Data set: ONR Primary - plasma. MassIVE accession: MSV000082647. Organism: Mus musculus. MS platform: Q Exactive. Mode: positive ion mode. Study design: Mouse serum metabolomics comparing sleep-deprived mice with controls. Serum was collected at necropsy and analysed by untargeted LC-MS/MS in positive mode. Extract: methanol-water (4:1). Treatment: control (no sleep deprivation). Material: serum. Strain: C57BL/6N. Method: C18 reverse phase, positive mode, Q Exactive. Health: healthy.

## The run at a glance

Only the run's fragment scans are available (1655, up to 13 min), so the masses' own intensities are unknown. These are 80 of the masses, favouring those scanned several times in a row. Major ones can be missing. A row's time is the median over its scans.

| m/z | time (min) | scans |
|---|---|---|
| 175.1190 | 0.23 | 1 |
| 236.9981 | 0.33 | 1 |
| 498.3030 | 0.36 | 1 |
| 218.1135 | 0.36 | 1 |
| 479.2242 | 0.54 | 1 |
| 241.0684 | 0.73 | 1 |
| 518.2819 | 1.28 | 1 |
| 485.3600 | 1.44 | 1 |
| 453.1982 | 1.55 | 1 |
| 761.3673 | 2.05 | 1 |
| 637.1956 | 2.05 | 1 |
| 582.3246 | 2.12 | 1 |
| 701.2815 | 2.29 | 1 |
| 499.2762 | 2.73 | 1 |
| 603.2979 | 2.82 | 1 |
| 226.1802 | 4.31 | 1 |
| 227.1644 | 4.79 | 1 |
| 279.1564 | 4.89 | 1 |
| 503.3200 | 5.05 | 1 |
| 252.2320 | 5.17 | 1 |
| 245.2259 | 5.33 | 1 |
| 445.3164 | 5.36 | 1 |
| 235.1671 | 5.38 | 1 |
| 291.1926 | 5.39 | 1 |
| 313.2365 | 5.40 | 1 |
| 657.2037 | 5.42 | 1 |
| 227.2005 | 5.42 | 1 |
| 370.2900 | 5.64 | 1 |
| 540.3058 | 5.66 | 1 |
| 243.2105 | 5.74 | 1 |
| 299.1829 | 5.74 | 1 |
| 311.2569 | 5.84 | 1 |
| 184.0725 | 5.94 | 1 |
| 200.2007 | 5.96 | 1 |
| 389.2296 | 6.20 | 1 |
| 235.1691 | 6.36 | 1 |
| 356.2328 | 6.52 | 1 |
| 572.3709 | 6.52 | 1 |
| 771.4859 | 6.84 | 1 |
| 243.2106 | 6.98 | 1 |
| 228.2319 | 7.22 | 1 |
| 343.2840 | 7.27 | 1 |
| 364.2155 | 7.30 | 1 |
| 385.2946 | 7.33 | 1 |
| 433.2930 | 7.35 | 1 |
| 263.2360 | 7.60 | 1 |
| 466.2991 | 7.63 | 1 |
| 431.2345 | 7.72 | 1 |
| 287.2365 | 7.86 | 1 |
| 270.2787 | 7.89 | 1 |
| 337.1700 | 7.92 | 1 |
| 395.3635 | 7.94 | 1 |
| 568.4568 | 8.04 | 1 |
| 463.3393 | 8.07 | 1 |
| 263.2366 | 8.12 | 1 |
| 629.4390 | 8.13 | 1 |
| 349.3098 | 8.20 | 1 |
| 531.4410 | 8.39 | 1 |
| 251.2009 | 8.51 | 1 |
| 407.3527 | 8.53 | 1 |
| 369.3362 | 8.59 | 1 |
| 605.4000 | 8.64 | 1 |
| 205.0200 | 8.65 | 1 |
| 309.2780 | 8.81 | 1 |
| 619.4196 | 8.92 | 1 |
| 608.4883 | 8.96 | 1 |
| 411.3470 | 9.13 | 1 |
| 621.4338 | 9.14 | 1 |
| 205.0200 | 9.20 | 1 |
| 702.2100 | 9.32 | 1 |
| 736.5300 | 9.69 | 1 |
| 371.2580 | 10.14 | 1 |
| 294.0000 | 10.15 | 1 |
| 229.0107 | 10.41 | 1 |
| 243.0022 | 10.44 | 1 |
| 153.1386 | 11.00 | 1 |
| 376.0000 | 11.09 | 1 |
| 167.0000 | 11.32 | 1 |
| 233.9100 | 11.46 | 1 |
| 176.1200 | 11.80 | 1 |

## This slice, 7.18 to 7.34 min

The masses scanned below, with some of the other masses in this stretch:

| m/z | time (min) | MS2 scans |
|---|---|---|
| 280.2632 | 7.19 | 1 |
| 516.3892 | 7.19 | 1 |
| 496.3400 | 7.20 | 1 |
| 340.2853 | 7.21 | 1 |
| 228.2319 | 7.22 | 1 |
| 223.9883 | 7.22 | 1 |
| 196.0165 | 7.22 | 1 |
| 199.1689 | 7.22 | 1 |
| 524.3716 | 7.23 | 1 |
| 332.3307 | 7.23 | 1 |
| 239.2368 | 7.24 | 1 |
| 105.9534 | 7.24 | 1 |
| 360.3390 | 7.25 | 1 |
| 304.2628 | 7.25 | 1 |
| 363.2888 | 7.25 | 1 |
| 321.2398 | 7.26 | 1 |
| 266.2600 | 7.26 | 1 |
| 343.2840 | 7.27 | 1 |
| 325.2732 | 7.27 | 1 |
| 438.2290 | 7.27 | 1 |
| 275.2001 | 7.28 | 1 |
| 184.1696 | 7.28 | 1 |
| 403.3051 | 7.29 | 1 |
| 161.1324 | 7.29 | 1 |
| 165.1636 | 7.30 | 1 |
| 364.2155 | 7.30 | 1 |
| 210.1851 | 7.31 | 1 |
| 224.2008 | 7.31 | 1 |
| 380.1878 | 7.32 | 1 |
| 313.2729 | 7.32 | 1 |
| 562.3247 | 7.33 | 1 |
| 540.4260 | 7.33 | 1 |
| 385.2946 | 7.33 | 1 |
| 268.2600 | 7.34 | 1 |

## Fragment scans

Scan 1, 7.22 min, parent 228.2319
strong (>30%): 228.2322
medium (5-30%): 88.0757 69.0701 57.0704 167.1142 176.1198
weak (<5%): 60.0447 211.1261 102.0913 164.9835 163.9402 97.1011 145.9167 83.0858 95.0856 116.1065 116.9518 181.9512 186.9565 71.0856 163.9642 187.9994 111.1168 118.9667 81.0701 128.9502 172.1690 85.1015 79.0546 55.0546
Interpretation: [M+H]+ of C14H29NO; a weak lead is Tetradecanamide, CCCCCCCCCCCCCC(N)=O or something close to it. (p = 0.52).
Assigned peaks:
  55.0546 C4H7+
  57.0704 C4H9+
  60.0447 C2H6NO+
  69.0701 C5H9+
  71.0856 C5H11+
  79.0546 C6H7+
  81.0701 C6H9+
  83.0858 C6H11+
  85.1015 C6H13+
  88.0757 C4H10NO+
  95.0856 C7H11+
  97.1011 C7H13+
  102.0913 C5H12NO+
  111.1168 C8H15+
  116.1065 C6H14NO+
  172.1690 C10H22NO+ (loss of C4H8)
  228.2322 precursor
Chance of each structure for C14H29NO [M+H]+:
  Tetradecanamide, CCCCCCCCCCCCCC(N)=O: 42%
  other: 58%

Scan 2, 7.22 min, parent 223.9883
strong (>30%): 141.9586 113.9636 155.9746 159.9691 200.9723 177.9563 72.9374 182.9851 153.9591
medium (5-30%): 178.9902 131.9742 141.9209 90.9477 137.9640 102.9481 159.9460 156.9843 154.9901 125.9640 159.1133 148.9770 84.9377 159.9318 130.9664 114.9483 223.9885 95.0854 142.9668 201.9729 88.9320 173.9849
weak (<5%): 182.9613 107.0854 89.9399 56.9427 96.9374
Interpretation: Reads as inorganic or metal-containing ion. (p = 0.80)

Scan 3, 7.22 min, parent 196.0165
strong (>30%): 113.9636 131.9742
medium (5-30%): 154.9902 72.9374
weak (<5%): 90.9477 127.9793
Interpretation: Reads as inorganic or metal-containing ion. (p = 0.80)

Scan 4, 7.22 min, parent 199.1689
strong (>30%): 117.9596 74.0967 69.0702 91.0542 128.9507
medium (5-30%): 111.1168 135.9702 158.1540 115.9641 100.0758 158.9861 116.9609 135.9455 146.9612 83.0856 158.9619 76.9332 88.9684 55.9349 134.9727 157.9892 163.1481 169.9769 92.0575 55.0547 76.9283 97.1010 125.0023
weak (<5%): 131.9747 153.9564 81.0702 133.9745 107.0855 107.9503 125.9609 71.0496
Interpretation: C12H23O2+; most likely C12H22O2 as [M+H]+. No structure assigned. Some main peaks are unassigned, so the spectrum may be mixed.

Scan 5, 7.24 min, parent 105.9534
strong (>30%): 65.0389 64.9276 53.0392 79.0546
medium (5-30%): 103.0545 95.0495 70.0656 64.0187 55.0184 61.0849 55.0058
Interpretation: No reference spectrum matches. No confident formula.

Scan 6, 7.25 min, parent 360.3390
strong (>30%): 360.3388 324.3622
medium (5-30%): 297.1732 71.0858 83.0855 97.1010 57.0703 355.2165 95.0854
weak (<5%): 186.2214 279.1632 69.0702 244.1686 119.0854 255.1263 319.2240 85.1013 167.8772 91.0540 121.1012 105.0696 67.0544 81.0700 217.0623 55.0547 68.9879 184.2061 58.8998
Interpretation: Tentative composition C22H47ClN+. (p = 0.56).
Assigned peaks:
  55.0547 C4H7+
  57.0703 C4H9+
  69.0702 C5H9+
  71.0858 C5H11+
  83.0855 C6H11+
  85.1013 C6H13+
  97.1010 C7H13+
  184.2061 C12H26N+
  186.2214 C12H28N+
  324.3622 C22H46N+ (loss of HCl)
  360.3388 precursor

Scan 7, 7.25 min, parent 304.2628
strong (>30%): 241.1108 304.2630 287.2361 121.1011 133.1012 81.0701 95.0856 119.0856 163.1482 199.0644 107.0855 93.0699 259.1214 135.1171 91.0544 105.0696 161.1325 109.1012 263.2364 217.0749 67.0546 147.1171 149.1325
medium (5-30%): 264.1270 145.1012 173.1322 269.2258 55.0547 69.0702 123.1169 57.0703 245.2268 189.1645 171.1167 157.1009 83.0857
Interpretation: Ion formula C20H34NO+; adduct and structure open. A better scan would help confirm this. (p = 0.93).
Assigned peaks:
  55.0547 C4H7+
  57.0703 C4H9+
  67.0546 C5H7+
  69.0702 C5H9+
  81.0701 C6H9+
  83.0857 C6H11+
  91.0544 C7H7+
  93.0699 C7H9+
  95.0856 C7H11+
  105.0696 C8H9+
  107.0855 C8H11+
  109.1012 C8H13+
  119.0856 C9H11+
  121.1011 C9H13+
  123.1169 C9H15+
  133.1012 C10H13+
  135.1171 C10H15+
  145.1012 C11H13+
  147.1171 C11H15+
  149.1325 C11H17+
  157.1009 C12H13+
  161.1325 C12H17+
  163.1482 C12H19+
  173.1322 C13H17+
  189.1645 C14H21+
  245.2268 C18H29+ (loss of C2H5NO)
  263.2364 C18H31O+ (loss of C2H3N)
  269.2258 C20H29+ (loss of H2O + NH3)
  287.2361 C20H31O+ (loss of NH3)
  304.2630 precursor

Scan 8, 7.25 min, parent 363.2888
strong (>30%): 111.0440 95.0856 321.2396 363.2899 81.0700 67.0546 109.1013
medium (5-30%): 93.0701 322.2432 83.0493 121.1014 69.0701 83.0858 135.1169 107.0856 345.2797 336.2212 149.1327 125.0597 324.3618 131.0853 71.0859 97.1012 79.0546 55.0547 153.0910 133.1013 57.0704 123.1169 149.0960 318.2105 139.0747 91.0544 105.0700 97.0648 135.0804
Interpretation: Ion formula C23H39O3+; adduct and structure open. (p = 0.96).
Assigned peaks:
  55.0547 C4H7+
  57.0704 C4H9+
  67.0546 C5H7+
  69.0701 C5H9+
  71.0859 C5H11+
  79.0546 C6H7+
  81.0700 C6H9+
  83.0493 C5H7O+
  83.0858 C6H11+
  91.0544 C7H7+
  93.0701 C7H9+
  95.0856 C7H11+
  97.0648 C6H9O+
  97.1012 C7H13+
  105.0700 C8H9+
  107.0856 C8H11+
  109.1013 C8H13+
  111.0440 C6H7O2+
  121.1014 C9H13+
  123.1169 C9H15+
  125.0597 C7H9O2+
  131.0853 C10H11+
  133.1013 C10H13+
  135.0804 C9H11O+
  135.1169 C10H15+
  139.0747 C8H11O2+
  149.0960 C10H13O+
  149.1327 C11H17+
  153.0910 C9H13O2+
  345.2797 C23H37O2+ (loss of H2O)
  363.2899 precursor

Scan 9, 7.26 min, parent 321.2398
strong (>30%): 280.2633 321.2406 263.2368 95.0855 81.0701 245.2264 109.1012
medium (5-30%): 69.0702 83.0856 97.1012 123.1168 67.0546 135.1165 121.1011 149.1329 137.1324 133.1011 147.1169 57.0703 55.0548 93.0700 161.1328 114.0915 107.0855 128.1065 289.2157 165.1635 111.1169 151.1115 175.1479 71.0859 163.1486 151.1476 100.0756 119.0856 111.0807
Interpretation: C18H34NaO3+; most likely C18H34O3 as [M+Na]+. No structure assigned. Another ion of the same compound would help confirm this. (p = 0.78).
Assigned peaks:
  55.0548 C4H7+
  57.0703 C4H9+
  67.0546 C5H7+
  69.0702 C5H9+
  71.0859 C5H11+
  81.0701 C6H9+
  83.0856 C6H11+
  93.0700 C7H9+
  95.0855 C7H11+
  97.1012 C7H13+
  107.0855 C8H11+
  109.1012 C8H13+
  111.0807 C7H11O+
  111.1169 C8H15+
  119.0856 C9H11+
  121.1011 C9H13+
  123.1168 C9H15+
  133.1011 C10H13+
  135.1165 C10H15+
  137.1324 C10H17+
  147.1169 C11H15+
  149.1329 C11H17+
  151.1115 C10H15O+
  151.1476 C11H19+
  161.1328 C12H17+
  163.1486 C12H19+
  165.1635 C12H21+
  175.1479 C13H19+
  245.2264 C18H29+
  263.2368 C18H31O+
  321.2406 precursor

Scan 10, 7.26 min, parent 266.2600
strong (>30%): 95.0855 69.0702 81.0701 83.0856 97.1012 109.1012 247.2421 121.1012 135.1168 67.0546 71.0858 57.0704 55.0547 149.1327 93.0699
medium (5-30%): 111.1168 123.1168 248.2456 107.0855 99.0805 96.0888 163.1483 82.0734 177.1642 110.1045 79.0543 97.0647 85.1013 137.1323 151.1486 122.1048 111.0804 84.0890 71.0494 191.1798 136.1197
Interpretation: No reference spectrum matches. Ranked ion formulas (unconfirmed): C16H32N3+, score 0.46. Fragments with one fitting formula: 163.1483 C12H19+, 151.1486 C11H19+, 149.1327 C11H17+, 137.1323 C10H17+, 135.1168 C10H15+, 123.1168 C9H15+, 121.1012 C9H13+, 111.1168 C8H15+, 109.1012 C8H13+, 107.0855 C8H11+, 97.1012 C7H13+, 95.0855 C7H11+, 93.0699 C7H9+, 85.1013 C6H13+, 83.0856 C6H11+, 81.0701 C6H9+, 79.0543 C6H7+, 71.0858 C5H11+, 69.0702 C5H9+, 67.0546 C5H7+, 57.0704 C4H9+, 55.0547 C4H7+.

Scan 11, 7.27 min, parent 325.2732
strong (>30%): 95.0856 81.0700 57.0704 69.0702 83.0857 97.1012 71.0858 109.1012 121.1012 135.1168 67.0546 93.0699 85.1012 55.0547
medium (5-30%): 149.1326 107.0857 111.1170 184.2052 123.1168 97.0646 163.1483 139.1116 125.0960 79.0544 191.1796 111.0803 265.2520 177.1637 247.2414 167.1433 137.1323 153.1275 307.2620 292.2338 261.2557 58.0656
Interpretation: Ion formula C20H37O3+; adduct and structure open. A better scan would help confirm this. (p = 0.97).
Assigned peaks:
  55.0547 C4H7+
  57.0704 C4H9+
  67.0546 C5H7+
  69.0702 C5H9+
  71.0858 C5H11+
  79.0544 C6H7+
  81.0700 C6H9+
  83.0857 C6H11+
  85.1012 C6H13+
  93.0699 C7H9+
  95.0856 C7H11+
  97.0646 C6H9O+
  97.1012 C7H13+
  107.0857 C8H11+
  109.1012 C8H13+
  111.0803 C7H11O+
  111.1170 C8H15+
  121.1012 C9H13+
  123.1168 C9H15+
  125.0960 C8H13O+
  135.1168 C10H15+
  137.1323 C10H17+
  139.1116 C9H15O+
  149.1326 C11H17+
  153.1275 C10H17O+
  163.1483 C12H19+
  167.1433 C11H19O+
  177.1637 C13H21+
  191.1796 C14H23+
  247.2414 C18H31+ (loss of C2H6O3)
  265.2520 C18H33O+ (loss of C2H4O2)
  307.2620 C20H35O2+ (loss of H2O)

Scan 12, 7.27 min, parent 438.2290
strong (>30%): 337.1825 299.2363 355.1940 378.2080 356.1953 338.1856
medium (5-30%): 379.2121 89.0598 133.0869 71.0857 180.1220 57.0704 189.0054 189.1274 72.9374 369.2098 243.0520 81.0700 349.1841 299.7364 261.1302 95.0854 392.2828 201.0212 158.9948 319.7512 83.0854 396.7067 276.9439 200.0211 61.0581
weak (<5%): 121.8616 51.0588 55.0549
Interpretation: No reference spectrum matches. No confident formula. Losses from the precursor: C2H4O2 to 378.2080. Fragments with one fitting formula: 95.0854 C7H11+, 89.0598 C4H9O2+, 83.0854 C6H11+, 81.0700 C6H9+, 71.0857 C5H11+, 57.0704 C4H9+.

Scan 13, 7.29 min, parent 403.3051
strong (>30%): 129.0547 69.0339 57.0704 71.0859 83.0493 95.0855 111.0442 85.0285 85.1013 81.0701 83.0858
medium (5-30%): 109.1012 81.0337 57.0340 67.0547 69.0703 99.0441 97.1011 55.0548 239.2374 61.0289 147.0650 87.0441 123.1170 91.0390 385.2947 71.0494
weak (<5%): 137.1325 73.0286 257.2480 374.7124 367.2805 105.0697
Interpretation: [M+H]+ of C22H42O6; a weak lead is Span 40, CCCCCCCCCCCCCCCC(=O)OCC(O)C1OCC(O)C1O or something close to it. (p = 0.66). Likely class: Fatty Acyls.
Assigned peaks:
  55.0548 C4H7+
  57.0340 C3H5O+
  57.0704 C4H9+
  61.0289 C2H5O2+
  67.0547 C5H7+
  69.0339 C4H5O+
  69.0703 C5H9+
  71.0494 C4H7O+
  71.0859 C5H11+
  81.0337 C5H5O+
  81.0701 C6H9+
  83.0493 C5H7O+
  83.0858 C6H11+
  85.0285 C4H5O2+
  85.1013 C6H13+
  87.0441 C4H7O2+
  91.0390 C3H7O3+
  95.0855 C7H11+
  97.1011 C7H13+
  99.0441 C5H7O2+
  109.1012 C8H13+
  111.0442 C6H7O2+
  123.1170 C9H15+
  129.0547 C6H9O3+
  147.0650 C6H11O4+
  239.2374 C16H31O+
  385.2947 C22H41O5+ (loss of H2O)

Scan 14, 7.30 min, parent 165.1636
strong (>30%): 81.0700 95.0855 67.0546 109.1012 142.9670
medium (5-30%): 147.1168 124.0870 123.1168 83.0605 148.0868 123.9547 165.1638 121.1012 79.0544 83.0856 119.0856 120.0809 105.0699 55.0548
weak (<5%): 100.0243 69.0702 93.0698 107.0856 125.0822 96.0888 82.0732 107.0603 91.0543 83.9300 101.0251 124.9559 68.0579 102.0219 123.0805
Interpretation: Ion formula C12H21+; adduct and structure open. (p = 1.00).
Assigned peaks:
  55.0548 C4H7+
  67.0546 C5H7+ (loss of C7H14)
  69.0702 C5H9+ (loss of C7H12)
  79.0544 C6H7+ (loss of C6H14)
  81.0700 C6H9+ (loss of C6H12)
  83.0856 C6H11+ (loss of C6H10)
  93.0698 C7H9+ (loss of C5H12)
  95.0855 C7H11+ (loss of C5H10)
  107.0856 C8H11+ (loss of C4H10)
  109.1012 C8H13+ (loss of C4H8)
  121.1012 C9H13+ (loss of C3H8)
  123.1168 C9H15+ (loss of C3H6)
  165.1638 precursor
Chance of each structure for C12H22O [M+H-H2O]+:
  Geosmin, CC1CCCC2(C)CCCCC12O: 6%
  dodeca-3,5-dien-2-ol, CCCCCCC=CC=CC(C)O: 6%
  CCC=CC=CC(O)CCCCC (in silico): 3%
  other: 85%

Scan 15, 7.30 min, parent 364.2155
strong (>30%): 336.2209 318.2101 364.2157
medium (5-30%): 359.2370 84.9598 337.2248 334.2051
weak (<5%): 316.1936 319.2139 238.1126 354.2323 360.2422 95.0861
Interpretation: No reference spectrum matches. Ranked ion formulas (unconfirmed): C17H34NO5S+, score 0.33. Losses from the precursor: CO to 336.2209, CH2O2 to 318.2101.

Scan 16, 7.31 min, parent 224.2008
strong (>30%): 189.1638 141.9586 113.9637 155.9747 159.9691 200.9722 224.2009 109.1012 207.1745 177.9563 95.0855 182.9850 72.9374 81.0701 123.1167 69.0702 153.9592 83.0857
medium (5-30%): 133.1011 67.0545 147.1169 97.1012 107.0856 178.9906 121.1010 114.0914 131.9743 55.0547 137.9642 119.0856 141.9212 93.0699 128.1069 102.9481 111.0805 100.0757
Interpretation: Tentative composition C14H26NO+.

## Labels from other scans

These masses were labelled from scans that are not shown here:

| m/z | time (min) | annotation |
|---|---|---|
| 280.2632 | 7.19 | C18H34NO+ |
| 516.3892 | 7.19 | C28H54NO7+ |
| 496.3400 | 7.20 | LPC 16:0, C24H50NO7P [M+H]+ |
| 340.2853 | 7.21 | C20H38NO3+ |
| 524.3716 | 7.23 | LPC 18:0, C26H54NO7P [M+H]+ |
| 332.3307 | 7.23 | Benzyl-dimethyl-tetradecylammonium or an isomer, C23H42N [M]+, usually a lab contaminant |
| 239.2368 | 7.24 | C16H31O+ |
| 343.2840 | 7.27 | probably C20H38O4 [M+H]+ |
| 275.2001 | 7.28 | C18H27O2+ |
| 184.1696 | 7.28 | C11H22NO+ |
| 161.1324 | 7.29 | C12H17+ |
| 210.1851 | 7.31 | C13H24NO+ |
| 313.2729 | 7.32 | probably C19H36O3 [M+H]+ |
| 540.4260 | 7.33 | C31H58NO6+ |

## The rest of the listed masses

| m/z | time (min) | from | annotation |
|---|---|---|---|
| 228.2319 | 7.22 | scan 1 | tentatively Tetradecanamide or an isomer, C14H29NO [M+H]+, usually a lab contaminant |
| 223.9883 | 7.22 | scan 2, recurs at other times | probably an inorganic or metal-containing ion (perhaps background, or a peak's tail) |
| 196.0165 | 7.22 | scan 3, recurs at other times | probably an inorganic or metal-containing ion (perhaps background, or a peak's tail) |
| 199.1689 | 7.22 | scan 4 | probably C12H22O2 [M+H]+ (the spectrum may be mixed) |
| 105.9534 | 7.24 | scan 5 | not assigned |
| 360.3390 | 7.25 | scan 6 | tentatively C22H47ClN+ |
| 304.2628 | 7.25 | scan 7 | probably C20H34NO+ |
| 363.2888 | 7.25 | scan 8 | C23H39O3+ |
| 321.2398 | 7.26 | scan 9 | probably C18H34O3 [M+Na]+ |
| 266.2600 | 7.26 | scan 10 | not assigned |
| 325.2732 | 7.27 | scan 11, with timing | probably [M+H-H2O]+ of the molecule that gives 343.2840 (C20H38O4) |
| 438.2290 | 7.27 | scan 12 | not assigned |
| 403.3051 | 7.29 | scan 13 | tentatively Span 40 or an isomer, C22H42O6 [M+H]+, usually a lab contaminant |
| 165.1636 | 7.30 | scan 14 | C12H21+ |
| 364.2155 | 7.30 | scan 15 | not assigned |
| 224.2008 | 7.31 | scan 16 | tentatively C14H26NO+ |
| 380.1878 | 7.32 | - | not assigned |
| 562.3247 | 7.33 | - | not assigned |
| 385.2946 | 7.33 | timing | probably [M+H-H2O]+ of the molecule that gives 403.3051 (tentatively Span 40 or an isomer), usually a lab contaminant |
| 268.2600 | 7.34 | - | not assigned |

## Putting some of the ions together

- At 7.27 min, 2 masses probably come from one molecule, C20H38O4: 343.2840 [M+H]+ and 325.2732 [M+H-H2O]+.
- At 7.29 min, 2 masses probably come from one molecule, tentatively Span 40 or an isomer (C22H42O6), usually a lab contaminant: 403.3051 [M+H]+ and 385.2946 [M+H-H2O]+.